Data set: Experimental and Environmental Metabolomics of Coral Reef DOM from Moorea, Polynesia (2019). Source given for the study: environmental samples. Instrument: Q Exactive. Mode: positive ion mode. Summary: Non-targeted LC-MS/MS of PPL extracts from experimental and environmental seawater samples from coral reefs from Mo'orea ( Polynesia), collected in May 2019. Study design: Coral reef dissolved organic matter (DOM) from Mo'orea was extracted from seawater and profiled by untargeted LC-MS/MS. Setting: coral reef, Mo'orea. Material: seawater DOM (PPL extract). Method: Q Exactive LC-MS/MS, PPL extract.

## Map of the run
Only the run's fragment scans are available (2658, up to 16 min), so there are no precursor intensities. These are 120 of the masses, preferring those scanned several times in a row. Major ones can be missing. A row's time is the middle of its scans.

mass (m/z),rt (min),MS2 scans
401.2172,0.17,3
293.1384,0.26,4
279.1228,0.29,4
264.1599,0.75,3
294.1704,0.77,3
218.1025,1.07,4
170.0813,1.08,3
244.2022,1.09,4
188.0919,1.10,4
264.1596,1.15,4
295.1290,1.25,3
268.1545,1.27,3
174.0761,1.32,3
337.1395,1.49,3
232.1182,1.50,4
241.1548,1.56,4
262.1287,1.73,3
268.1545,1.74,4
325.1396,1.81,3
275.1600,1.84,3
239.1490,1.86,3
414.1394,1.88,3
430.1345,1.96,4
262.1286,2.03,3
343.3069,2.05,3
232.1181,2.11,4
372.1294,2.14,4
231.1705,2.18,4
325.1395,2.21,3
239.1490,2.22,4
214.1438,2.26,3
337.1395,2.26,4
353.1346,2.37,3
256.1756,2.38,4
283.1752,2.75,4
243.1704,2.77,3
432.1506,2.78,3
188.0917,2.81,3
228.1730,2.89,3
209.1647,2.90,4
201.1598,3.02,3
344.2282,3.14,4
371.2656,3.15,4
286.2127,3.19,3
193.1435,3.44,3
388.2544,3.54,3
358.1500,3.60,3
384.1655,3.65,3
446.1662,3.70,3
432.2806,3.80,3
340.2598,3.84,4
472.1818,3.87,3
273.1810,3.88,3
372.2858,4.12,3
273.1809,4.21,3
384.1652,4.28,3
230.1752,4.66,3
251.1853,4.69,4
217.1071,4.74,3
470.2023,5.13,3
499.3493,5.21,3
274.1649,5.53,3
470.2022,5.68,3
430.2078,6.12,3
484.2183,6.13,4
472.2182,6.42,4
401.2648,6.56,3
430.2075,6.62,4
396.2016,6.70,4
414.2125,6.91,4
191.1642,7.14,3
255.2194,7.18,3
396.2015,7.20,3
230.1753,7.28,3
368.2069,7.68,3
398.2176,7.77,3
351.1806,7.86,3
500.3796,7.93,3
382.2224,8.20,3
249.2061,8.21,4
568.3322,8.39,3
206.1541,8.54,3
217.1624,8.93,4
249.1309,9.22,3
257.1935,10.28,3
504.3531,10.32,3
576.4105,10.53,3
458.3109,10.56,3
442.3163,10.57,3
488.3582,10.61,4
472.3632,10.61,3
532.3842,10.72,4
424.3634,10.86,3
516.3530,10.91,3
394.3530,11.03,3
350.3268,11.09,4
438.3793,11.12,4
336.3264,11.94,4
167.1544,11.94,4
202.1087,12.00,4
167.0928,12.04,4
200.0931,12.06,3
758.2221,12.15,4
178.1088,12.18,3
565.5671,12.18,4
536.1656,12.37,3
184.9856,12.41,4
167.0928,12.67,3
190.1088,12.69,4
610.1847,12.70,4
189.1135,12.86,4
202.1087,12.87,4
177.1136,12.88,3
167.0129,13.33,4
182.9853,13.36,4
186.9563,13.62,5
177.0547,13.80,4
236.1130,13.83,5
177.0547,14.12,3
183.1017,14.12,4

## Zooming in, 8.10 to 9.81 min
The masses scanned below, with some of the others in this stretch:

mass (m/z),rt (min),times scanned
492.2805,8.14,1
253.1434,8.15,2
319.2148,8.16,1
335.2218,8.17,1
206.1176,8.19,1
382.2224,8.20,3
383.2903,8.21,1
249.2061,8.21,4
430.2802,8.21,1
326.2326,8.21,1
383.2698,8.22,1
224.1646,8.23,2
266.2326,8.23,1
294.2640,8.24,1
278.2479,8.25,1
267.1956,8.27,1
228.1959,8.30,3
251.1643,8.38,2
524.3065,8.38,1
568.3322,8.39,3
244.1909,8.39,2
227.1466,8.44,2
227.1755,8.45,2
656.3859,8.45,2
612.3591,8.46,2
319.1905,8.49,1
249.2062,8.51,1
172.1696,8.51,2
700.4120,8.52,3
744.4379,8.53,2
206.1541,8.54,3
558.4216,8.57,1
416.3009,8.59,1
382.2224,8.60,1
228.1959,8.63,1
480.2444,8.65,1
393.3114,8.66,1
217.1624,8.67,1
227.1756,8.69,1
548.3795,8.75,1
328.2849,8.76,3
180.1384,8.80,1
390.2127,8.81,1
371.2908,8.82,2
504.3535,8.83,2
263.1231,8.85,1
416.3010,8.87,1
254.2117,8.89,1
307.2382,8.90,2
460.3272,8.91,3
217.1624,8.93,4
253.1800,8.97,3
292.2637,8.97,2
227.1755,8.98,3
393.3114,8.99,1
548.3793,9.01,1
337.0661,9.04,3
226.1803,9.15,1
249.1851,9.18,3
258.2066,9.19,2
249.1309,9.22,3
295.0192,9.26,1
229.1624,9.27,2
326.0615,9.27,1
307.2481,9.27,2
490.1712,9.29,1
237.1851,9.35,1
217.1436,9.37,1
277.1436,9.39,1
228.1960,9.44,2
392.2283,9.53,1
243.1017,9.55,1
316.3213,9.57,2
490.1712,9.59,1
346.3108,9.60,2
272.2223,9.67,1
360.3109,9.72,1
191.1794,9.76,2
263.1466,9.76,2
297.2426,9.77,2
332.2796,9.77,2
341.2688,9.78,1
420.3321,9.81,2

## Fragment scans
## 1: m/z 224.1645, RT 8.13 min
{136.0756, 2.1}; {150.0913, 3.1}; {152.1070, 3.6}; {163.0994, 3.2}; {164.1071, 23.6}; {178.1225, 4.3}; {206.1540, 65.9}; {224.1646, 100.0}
The ion is C13H22NO2+.

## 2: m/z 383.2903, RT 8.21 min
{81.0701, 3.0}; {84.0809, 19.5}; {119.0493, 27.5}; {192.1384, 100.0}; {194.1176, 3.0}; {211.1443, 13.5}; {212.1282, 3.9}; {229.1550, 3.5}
Ion formula probably C21H39N2O4+. This scan alone may not settle the call.

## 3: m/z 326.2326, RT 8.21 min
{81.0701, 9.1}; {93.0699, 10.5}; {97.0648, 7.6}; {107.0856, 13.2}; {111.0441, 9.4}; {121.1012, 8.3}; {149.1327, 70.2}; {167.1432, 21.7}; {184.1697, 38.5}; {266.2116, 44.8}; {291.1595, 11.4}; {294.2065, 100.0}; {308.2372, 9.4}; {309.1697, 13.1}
Fragments: 294.2065 C17H28NO3+, 266.2116 C16H28NO2+, 149.1327 C11H17+. The ion is C18H32NO4+.

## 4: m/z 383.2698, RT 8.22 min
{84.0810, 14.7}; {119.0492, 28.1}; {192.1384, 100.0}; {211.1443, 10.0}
Assigned product ions: 192.1384 C12H18NO+, 119.0492 C8H7O+, 84.0810 C5H10N+. The ion is C24H35N2O2+.

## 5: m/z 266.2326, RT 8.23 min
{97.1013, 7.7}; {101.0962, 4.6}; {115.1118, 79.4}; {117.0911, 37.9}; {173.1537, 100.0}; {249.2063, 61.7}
Mass differences fit NH3 to 249.2063. Likely Tri(propylene glycol) butyl ether, CCCCOCC(C)OCC(C)OCC(C)O (C13H28O4, [M+NH4]+). Class: Organooxygen compounds.
Chance of each structure for C13H28O4 [M+NH4]+:
Tri(propylene glycol) butyl ether, CCCCOCC(C)OCC(C)OCC(C)O 0.71
3-[3-(3-butoxypropoxy)propoxy]propan-1-ol, CCCCOCCCOCCCOCCCO 0.08
not listed 0.21

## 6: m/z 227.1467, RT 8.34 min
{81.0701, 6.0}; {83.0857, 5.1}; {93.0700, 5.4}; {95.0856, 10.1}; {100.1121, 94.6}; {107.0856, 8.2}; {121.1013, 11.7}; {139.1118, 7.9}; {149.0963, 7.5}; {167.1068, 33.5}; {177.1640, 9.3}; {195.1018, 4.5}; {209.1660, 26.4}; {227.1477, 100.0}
The ion is C13H23OS+. This scan alone may not settle the call.

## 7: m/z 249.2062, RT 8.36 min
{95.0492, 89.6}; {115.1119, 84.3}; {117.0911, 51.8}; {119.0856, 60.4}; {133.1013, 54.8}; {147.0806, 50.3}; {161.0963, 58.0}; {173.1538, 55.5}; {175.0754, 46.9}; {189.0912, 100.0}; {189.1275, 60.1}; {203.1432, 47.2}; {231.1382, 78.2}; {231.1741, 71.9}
Elutes with scan 5, and together they fit one molecule, C13H28O4, as [M+NH4]+ there and [M+H]+ here. So this ion is probably C13H29O4+.

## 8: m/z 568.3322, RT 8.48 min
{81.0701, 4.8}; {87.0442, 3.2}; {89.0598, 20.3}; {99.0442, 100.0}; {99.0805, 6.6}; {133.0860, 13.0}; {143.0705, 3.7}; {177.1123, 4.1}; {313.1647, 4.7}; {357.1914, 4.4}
Fragments: 99.0442 C5H7O2+, 89.0598 C4H9O2+. C26H50NO12+; most likely C26H46O12 as [M+NH4]+. No structure assigned.

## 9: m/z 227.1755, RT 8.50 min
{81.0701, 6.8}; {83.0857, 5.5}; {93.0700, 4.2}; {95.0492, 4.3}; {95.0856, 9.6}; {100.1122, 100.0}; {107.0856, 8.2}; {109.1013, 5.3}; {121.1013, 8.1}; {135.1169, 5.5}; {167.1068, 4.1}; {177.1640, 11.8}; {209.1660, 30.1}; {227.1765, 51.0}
Fragment formulas: 209.1660 C12H21N2O+, 121.1013 C9H13+, 107.0856 C8H11+, 100.1122 C6H14N+, 95.0856 C7H11+, 81.0701 C6H9+. The ion is C12H23N2O2+.

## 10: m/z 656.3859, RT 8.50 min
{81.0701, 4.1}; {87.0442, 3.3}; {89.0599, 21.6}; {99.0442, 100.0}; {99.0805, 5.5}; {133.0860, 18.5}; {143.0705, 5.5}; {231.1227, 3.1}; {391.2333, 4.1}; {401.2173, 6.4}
Fragment formulas: 99.0442 C5H7O2+, 89.0599 C4H9O2+. C30H58NO14+; most likely C30H54O14 as [M+NH4]+. No structure assigned. Class: Carboxylic acids and derivatives.

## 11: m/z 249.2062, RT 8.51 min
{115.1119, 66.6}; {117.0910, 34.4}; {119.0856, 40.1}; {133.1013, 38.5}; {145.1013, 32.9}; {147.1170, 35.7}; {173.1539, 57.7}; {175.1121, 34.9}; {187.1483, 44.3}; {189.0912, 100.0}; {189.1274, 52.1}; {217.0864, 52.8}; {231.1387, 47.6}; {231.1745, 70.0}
Peaks explained: 173.1539 C10H21O2+, 119.0856 C9H11+, 115.1119 C7H15O+. C13H29O4+; most likely C13H28O4 as [M+H]+. No structure assigned. Much of the strong signal is not assigned to this ion.

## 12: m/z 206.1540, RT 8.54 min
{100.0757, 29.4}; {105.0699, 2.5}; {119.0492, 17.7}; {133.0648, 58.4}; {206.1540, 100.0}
Assigned ions: 133.0648 C9H9O+, 119.0492 C8H7O+, 105.0699 C8H9+, 100.0757 C5H10NO+. C13H20NO+; most likely C13H19NO as [M+H]+. No structure assigned. Class: Benzene and substituted derivatives.

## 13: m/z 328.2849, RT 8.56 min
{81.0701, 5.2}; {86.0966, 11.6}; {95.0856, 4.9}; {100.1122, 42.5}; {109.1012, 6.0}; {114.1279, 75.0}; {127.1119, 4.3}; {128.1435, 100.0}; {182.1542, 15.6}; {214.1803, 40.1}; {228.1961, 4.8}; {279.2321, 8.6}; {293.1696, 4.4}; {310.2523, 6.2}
Assigned product ions: 128.1435 C8H18N+, 114.1279 C7H16N+, 100.1122 C6H14N+. The ion is C19H38NO3+.

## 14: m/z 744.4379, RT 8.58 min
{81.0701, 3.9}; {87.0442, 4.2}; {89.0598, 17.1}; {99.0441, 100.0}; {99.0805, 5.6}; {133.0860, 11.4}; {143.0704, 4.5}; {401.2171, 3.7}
Fragments: 99.0441 C5H7O2+, 89.0598 C4H9O2+. C34H66NO16+; most likely C34H62O16 as [M+NH4]+. No structure assigned.

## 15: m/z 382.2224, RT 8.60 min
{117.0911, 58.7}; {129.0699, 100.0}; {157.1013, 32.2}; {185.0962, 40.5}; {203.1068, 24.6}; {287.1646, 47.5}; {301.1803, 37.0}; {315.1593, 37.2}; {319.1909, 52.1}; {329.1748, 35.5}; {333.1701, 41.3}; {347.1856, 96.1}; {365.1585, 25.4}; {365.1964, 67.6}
Fragment formulas: 347.1856 C20H27O5+, 129.0699 C10H9+. C20H32NO6+; most likely C20H28O6 as [M+NH4]+. No structure assigned.

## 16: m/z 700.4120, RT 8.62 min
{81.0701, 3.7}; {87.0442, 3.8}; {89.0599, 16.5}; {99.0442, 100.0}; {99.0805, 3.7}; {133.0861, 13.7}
Fragment formulas: 133.0861 C6H13O3+, 99.0442 C5H7O2+, 89.0599 C4H9O2+. C32H62NO15+; most likely C32H58O15 as [M+NH4]+. No structure assigned. Class: Carboxylic acids and derivatives.

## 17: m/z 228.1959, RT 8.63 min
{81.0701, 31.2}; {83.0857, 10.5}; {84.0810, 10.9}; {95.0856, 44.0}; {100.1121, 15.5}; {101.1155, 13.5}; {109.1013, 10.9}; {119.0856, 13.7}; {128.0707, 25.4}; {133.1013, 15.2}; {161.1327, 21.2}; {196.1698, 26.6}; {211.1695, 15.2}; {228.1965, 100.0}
Mass differences fit NH3 to 211.1695, CH4O to 196.1698. Fragments: 196.1698 C12H22NO+, 128.0707 C6H10NO2+, 95.0856 C7H11+, 81.0701 C6H9+. C13H26NO2+; most likely C13H25NO2 as [M+H]+. No structure assigned.

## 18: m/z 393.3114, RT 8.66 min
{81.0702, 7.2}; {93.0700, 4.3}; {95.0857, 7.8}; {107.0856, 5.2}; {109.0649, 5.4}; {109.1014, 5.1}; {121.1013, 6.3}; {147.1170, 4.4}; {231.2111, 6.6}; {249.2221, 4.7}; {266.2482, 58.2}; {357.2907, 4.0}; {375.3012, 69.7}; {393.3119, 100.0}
Peaks explained: 375.3012 C23H39N2O2+, 266.2482 C17H32NO+, 95.0857 C7H11+, 81.0702 C6H9+. The ion is C23H41N2O3+.

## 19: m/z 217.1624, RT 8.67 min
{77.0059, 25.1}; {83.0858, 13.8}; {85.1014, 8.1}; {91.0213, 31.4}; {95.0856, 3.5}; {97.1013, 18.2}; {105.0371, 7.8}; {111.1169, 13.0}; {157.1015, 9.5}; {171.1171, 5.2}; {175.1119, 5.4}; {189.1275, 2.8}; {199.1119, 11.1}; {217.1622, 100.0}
Assigned ions: 97.1013 C7H13+, 91.0213 C3H7OS+, 83.0858 C6H11+, 77.0059 C2H5OS+. C12H25OS+; most likely C12H24OS as [M+H]+. No structure assigned.

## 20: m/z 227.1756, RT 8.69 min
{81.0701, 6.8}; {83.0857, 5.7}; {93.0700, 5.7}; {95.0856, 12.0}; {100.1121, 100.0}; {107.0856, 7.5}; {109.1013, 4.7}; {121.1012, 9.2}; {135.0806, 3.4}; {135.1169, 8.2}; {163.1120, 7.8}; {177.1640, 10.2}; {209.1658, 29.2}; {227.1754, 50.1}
Fragments: 209.1658 C12H21N2O+, 163.1120 C11H15O+, 135.1169 C10H15+, 121.1012 C9H13+, 100.1121 C6H14N+, 95.0856 C7H11+. The ion is C12H23N2O2+.

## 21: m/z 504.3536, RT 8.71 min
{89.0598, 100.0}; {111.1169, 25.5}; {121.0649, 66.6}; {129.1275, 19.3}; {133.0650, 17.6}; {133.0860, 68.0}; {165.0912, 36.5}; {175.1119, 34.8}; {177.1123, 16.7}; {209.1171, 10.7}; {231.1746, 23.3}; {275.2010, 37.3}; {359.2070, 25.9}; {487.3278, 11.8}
Fragment formulas: 275.2010 C18H27O2+, 133.0860 C6H13O3+, 121.0649 C8H9O+, 89.0598 C4H9O2+. C26H50NO8+; most likely C26H46O8 as [M+NH4]+. No structure assigned.

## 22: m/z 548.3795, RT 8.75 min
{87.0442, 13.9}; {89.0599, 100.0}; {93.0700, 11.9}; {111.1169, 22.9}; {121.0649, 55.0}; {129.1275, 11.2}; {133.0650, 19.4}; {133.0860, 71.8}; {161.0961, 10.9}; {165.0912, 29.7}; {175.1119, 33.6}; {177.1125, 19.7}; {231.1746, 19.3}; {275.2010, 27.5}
Fragments: 133.0860 C6H13O3+, 121.0649 C8H9O+, 89.0599 C4H9O2+. C28H54NO9+; most likely C28H50O9 as [M+NH4]+. No structure assigned.

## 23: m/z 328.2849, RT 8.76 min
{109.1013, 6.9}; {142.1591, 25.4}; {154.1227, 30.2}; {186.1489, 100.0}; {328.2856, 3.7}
Assigned ions: 186.1489 C10H20NO2+, 154.1227 C9H16NO+, 142.1591 C9H20N+, 109.1013 C8H13+. Ion formula probably C19H38NO3+.

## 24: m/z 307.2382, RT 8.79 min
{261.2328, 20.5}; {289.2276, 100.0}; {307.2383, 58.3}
Mass differences fit H2O to 289.2276, CH2O2 to 261.2328. Fragment formulas: 289.2276 C18H29N2O+, 261.2328 C17H29N2+. C18H31N2O2+; most likely C18H30N2O2 as [M+H]+. No structure assigned.

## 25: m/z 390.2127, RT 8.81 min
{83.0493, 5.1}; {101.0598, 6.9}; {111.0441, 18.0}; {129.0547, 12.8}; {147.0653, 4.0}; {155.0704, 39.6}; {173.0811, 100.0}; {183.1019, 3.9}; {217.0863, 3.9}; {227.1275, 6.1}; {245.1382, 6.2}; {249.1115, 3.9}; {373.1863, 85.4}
Fragments: 373.1863 C18H29O8+, 173.0811 C8H13O4+, 155.0704 C8H11O3+, 111.0441 C6H7O2+. C18H32NO8+; most likely C18H28O8 as [M+NH4]+. No structure assigned. Class: Carboxylic acids and derivatives.
Chance of each structure for C18H28O8 [M+NH4]+:
O=C1CCCCC(=O)OCCOC(=O)CCCCC(=O)OCCCCO1 (in silico) 0.11
not listed 0.89

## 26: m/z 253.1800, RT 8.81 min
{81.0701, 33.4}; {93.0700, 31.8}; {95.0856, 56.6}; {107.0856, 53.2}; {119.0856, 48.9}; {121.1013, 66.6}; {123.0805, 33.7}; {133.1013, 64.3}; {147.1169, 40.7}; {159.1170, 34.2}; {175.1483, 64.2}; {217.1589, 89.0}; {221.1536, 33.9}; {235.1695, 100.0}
Peaks explained: 235.1695 C15H23O2+, 217.1589 C15H21O+. C15H25O3+; most likely C15H24O3 as [M+H]+. No structure assigned.

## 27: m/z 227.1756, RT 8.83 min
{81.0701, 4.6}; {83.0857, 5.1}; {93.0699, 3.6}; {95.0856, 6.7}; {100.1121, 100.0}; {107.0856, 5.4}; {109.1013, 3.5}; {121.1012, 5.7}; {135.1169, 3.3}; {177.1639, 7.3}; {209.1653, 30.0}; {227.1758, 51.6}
Assigned ions: 209.1653 C12H21N2O+, 121.1012 C9H13+, 107.0856 C8H11+, 100.1121 C6H14N+, 95.0856 C7H11+, 83.0857 C6H11+. The ion is C12H23N2O2+.

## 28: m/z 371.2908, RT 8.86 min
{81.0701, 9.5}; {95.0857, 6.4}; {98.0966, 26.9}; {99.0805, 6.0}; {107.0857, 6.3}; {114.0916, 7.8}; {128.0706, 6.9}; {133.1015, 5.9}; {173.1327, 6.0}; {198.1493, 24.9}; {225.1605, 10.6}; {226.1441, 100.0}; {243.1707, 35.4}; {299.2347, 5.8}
Assigned ions: 243.1707 C12H23N2O3+, 226.1441 C12H20NO3+, 198.1493 C11H20NO2+, 98.0966 C6H12N+. Ion formula probably C20H39N2O4+.

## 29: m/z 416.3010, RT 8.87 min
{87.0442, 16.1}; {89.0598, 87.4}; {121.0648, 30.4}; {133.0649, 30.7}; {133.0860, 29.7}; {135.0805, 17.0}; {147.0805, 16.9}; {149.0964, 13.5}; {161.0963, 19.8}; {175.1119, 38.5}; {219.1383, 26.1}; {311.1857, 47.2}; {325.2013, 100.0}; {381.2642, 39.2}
Mass differences fit H2O + NH3 to 381.2642. Assigned ions: 381.2642 C22H37O5+, 175.1119 C12H15O+. C22H42NO6+; most likely C22H38O6 as [M+NH4]+. No structure assigned.

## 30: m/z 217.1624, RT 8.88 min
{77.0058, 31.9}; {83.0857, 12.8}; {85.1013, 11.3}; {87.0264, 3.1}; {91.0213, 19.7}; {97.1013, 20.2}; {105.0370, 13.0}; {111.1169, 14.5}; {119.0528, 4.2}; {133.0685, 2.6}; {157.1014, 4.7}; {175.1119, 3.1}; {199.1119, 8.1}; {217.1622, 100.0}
C12H25OS+; most likely C12H24OS as [M+H]+. No structure assigned. This scan alone may not settle the call.

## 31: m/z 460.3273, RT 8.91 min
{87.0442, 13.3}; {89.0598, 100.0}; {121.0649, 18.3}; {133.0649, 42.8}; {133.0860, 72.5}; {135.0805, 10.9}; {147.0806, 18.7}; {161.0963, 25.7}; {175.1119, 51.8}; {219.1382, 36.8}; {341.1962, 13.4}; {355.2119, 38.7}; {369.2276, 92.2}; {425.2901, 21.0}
Peaks explained: 219.1382 C14H19O2+, 175.1119 C12H15O+, 161.0963 C11H13O+, 133.0649 C9H9O+. C24H46NO7+; most likely C24H42O7 as [M+NH4]+. No structure assigned. Class: Benzene and substituted derivatives.

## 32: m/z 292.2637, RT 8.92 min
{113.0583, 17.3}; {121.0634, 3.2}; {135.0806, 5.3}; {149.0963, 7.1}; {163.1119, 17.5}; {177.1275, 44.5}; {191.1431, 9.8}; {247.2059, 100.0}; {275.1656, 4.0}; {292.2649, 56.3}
Fragment formulas: 247.2059 C17H27O+, 177.1275 C12H17O+, 163.1119 C11H15O+. The ion is C19H34NO+. Class: Benzene and substituted derivatives.

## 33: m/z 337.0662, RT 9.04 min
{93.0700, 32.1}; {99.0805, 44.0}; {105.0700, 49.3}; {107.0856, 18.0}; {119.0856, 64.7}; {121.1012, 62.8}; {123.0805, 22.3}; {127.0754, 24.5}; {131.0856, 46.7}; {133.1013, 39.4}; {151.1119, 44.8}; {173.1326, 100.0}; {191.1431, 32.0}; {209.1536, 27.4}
By mass alone: 131.0856 C10H11+, 121.1012 C9H13+, 119.0856 C9H11+, 105.0700 C8H9+, 99.0805 C6H11O+. Candidate ion formulas, none certain: C17H18ClO3S+ 0.08.

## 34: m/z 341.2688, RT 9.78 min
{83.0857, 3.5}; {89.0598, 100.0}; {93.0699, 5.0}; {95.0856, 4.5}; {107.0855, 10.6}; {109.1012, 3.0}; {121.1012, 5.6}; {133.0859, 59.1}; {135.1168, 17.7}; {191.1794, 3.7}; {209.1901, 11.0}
Fragments: 209.1901 C14H25O+, 135.1168 C10H15+. The ion is C20H37O4+.

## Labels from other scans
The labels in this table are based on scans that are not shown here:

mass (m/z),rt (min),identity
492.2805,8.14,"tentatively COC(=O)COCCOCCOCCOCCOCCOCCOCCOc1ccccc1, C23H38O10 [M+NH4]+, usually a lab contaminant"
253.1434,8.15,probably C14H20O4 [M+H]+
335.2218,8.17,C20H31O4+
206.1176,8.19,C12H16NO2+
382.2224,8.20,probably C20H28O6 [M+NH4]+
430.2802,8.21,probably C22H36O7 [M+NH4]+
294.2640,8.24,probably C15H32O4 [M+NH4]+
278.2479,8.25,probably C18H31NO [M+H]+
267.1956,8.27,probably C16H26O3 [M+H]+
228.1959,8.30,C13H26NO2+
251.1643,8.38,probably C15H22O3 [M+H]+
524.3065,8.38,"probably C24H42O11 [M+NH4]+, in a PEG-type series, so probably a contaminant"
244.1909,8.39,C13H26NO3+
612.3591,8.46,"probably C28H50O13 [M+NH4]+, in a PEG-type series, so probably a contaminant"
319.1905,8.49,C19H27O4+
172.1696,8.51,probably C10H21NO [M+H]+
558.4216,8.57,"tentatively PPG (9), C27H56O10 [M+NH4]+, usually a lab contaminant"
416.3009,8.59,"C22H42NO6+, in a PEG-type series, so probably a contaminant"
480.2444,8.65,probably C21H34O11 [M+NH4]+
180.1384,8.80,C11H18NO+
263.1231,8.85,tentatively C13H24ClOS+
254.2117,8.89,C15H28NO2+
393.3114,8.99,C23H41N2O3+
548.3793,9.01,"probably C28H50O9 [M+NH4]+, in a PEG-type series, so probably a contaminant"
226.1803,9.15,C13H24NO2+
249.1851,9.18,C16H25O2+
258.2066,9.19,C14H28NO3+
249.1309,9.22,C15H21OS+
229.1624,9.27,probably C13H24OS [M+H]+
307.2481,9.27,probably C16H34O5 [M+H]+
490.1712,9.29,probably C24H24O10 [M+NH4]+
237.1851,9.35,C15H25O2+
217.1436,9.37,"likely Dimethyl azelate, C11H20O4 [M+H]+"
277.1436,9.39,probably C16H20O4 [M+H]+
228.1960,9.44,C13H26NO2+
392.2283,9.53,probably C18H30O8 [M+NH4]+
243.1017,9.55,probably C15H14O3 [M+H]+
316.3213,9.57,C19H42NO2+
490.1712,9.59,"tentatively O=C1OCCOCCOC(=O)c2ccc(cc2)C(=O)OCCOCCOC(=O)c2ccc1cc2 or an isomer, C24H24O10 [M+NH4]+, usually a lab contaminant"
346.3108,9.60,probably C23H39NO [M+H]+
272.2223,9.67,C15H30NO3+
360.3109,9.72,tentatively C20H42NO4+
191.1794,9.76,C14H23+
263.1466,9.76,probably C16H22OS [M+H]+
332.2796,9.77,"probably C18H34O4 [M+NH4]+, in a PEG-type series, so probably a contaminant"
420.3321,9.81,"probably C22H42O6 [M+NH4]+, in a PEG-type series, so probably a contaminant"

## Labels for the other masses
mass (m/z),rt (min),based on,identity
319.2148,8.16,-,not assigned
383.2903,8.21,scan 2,tentatively C21H39N2O4+
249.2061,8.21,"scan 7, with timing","probably [M+H]+ of the molecule that gives 266.2326 (likely Tri(propylene glycol) butyl ether), usually a lab contaminant"
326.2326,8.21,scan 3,C18H32NO4+
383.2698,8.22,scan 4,C24H35N2O2+
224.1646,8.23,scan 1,C13H22NO2+
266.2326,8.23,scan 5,"likely Tri(propylene glycol) butyl ether, C13H28O4 [M+NH4]+, usually a lab contaminant"
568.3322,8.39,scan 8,"probably C26H46O12 [M+NH4]+, in a PEG-type series, so probably a contaminant"
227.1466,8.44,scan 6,probably C13H23OS+
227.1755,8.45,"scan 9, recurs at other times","C12H23N2O2+ (perhaps background, or a peak's tail)"
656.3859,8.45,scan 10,"probably C30H54O14 [M+NH4]+, in a PEG-type series, so probably a contaminant"
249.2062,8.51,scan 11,probably C13H28O4 [M+H]+ (the spectrum may be mixed)
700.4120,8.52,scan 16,"probably C32H58O15 [M+NH4]+, in a PEG-type series, so probably a contaminant"
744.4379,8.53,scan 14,"probably C34H62O16 [M+NH4]+, in a PEG-type series, so probably a contaminant"
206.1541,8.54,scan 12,probably C13H19NO [M+H]+
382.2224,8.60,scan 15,probably C20H28O6 [M+NH4]+
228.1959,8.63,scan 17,probably C13H25NO2 [M+H]+
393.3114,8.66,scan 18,C23H41N2O3+
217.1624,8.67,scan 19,probably C12H24OS [M+H]+
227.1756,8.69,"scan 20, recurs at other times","C12H23N2O2+ (perhaps background, or a peak's tail)"
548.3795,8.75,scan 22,"probably C28H50O9 [M+NH4]+, in a PEG-type series, so probably a contaminant"
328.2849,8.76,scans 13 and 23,C19H38NO3+
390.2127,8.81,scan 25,probably C18H28O8 [M+NH4]+
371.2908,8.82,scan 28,tentatively C20H39N2O4+
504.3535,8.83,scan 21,"probably C26H46O8 [M+NH4]+, in a PEG-type series, so probably a contaminant"
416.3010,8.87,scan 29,"probably C22H38O6 [M+NH4]+, in a PEG-type series, so probably a contaminant"
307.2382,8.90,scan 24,probably C18H30N2O2 [M+H]+
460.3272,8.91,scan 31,"probably C24H42O7 [M+NH4]+, in a PEG-type series, so probably a contaminant"
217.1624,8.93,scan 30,probably C12H24OS [M+H]+
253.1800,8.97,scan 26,probably C15H24O3 [M+H]+
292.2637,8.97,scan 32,C19H34NO+
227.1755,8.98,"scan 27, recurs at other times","C12H23N2O2+ (perhaps background, or a peak's tail)"
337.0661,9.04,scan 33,not assigned
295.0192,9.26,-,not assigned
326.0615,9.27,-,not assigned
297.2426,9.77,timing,"probably [M+H-H2O]+ of the molecule that gives 332.2796 (C18H34O4), in a PEG-type series, so probably a contaminant"
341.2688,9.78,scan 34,C20H37O4+

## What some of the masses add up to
- At 8.23 min, 2 masses probably come from one molecule, likely Tri(propylene glycol) butyl ether (C13H28O4), usually a lab contaminant: 266.2326 [M+NH4]+ and 249.2061 [M+H]+.
- At 9.77 min, 2 masses probably come from one molecule, C18H34O4, in a PEG-type series, so probably a contaminant: 332.2796 [M+NH4]+ and 297.2426 [M+H-H2O]+.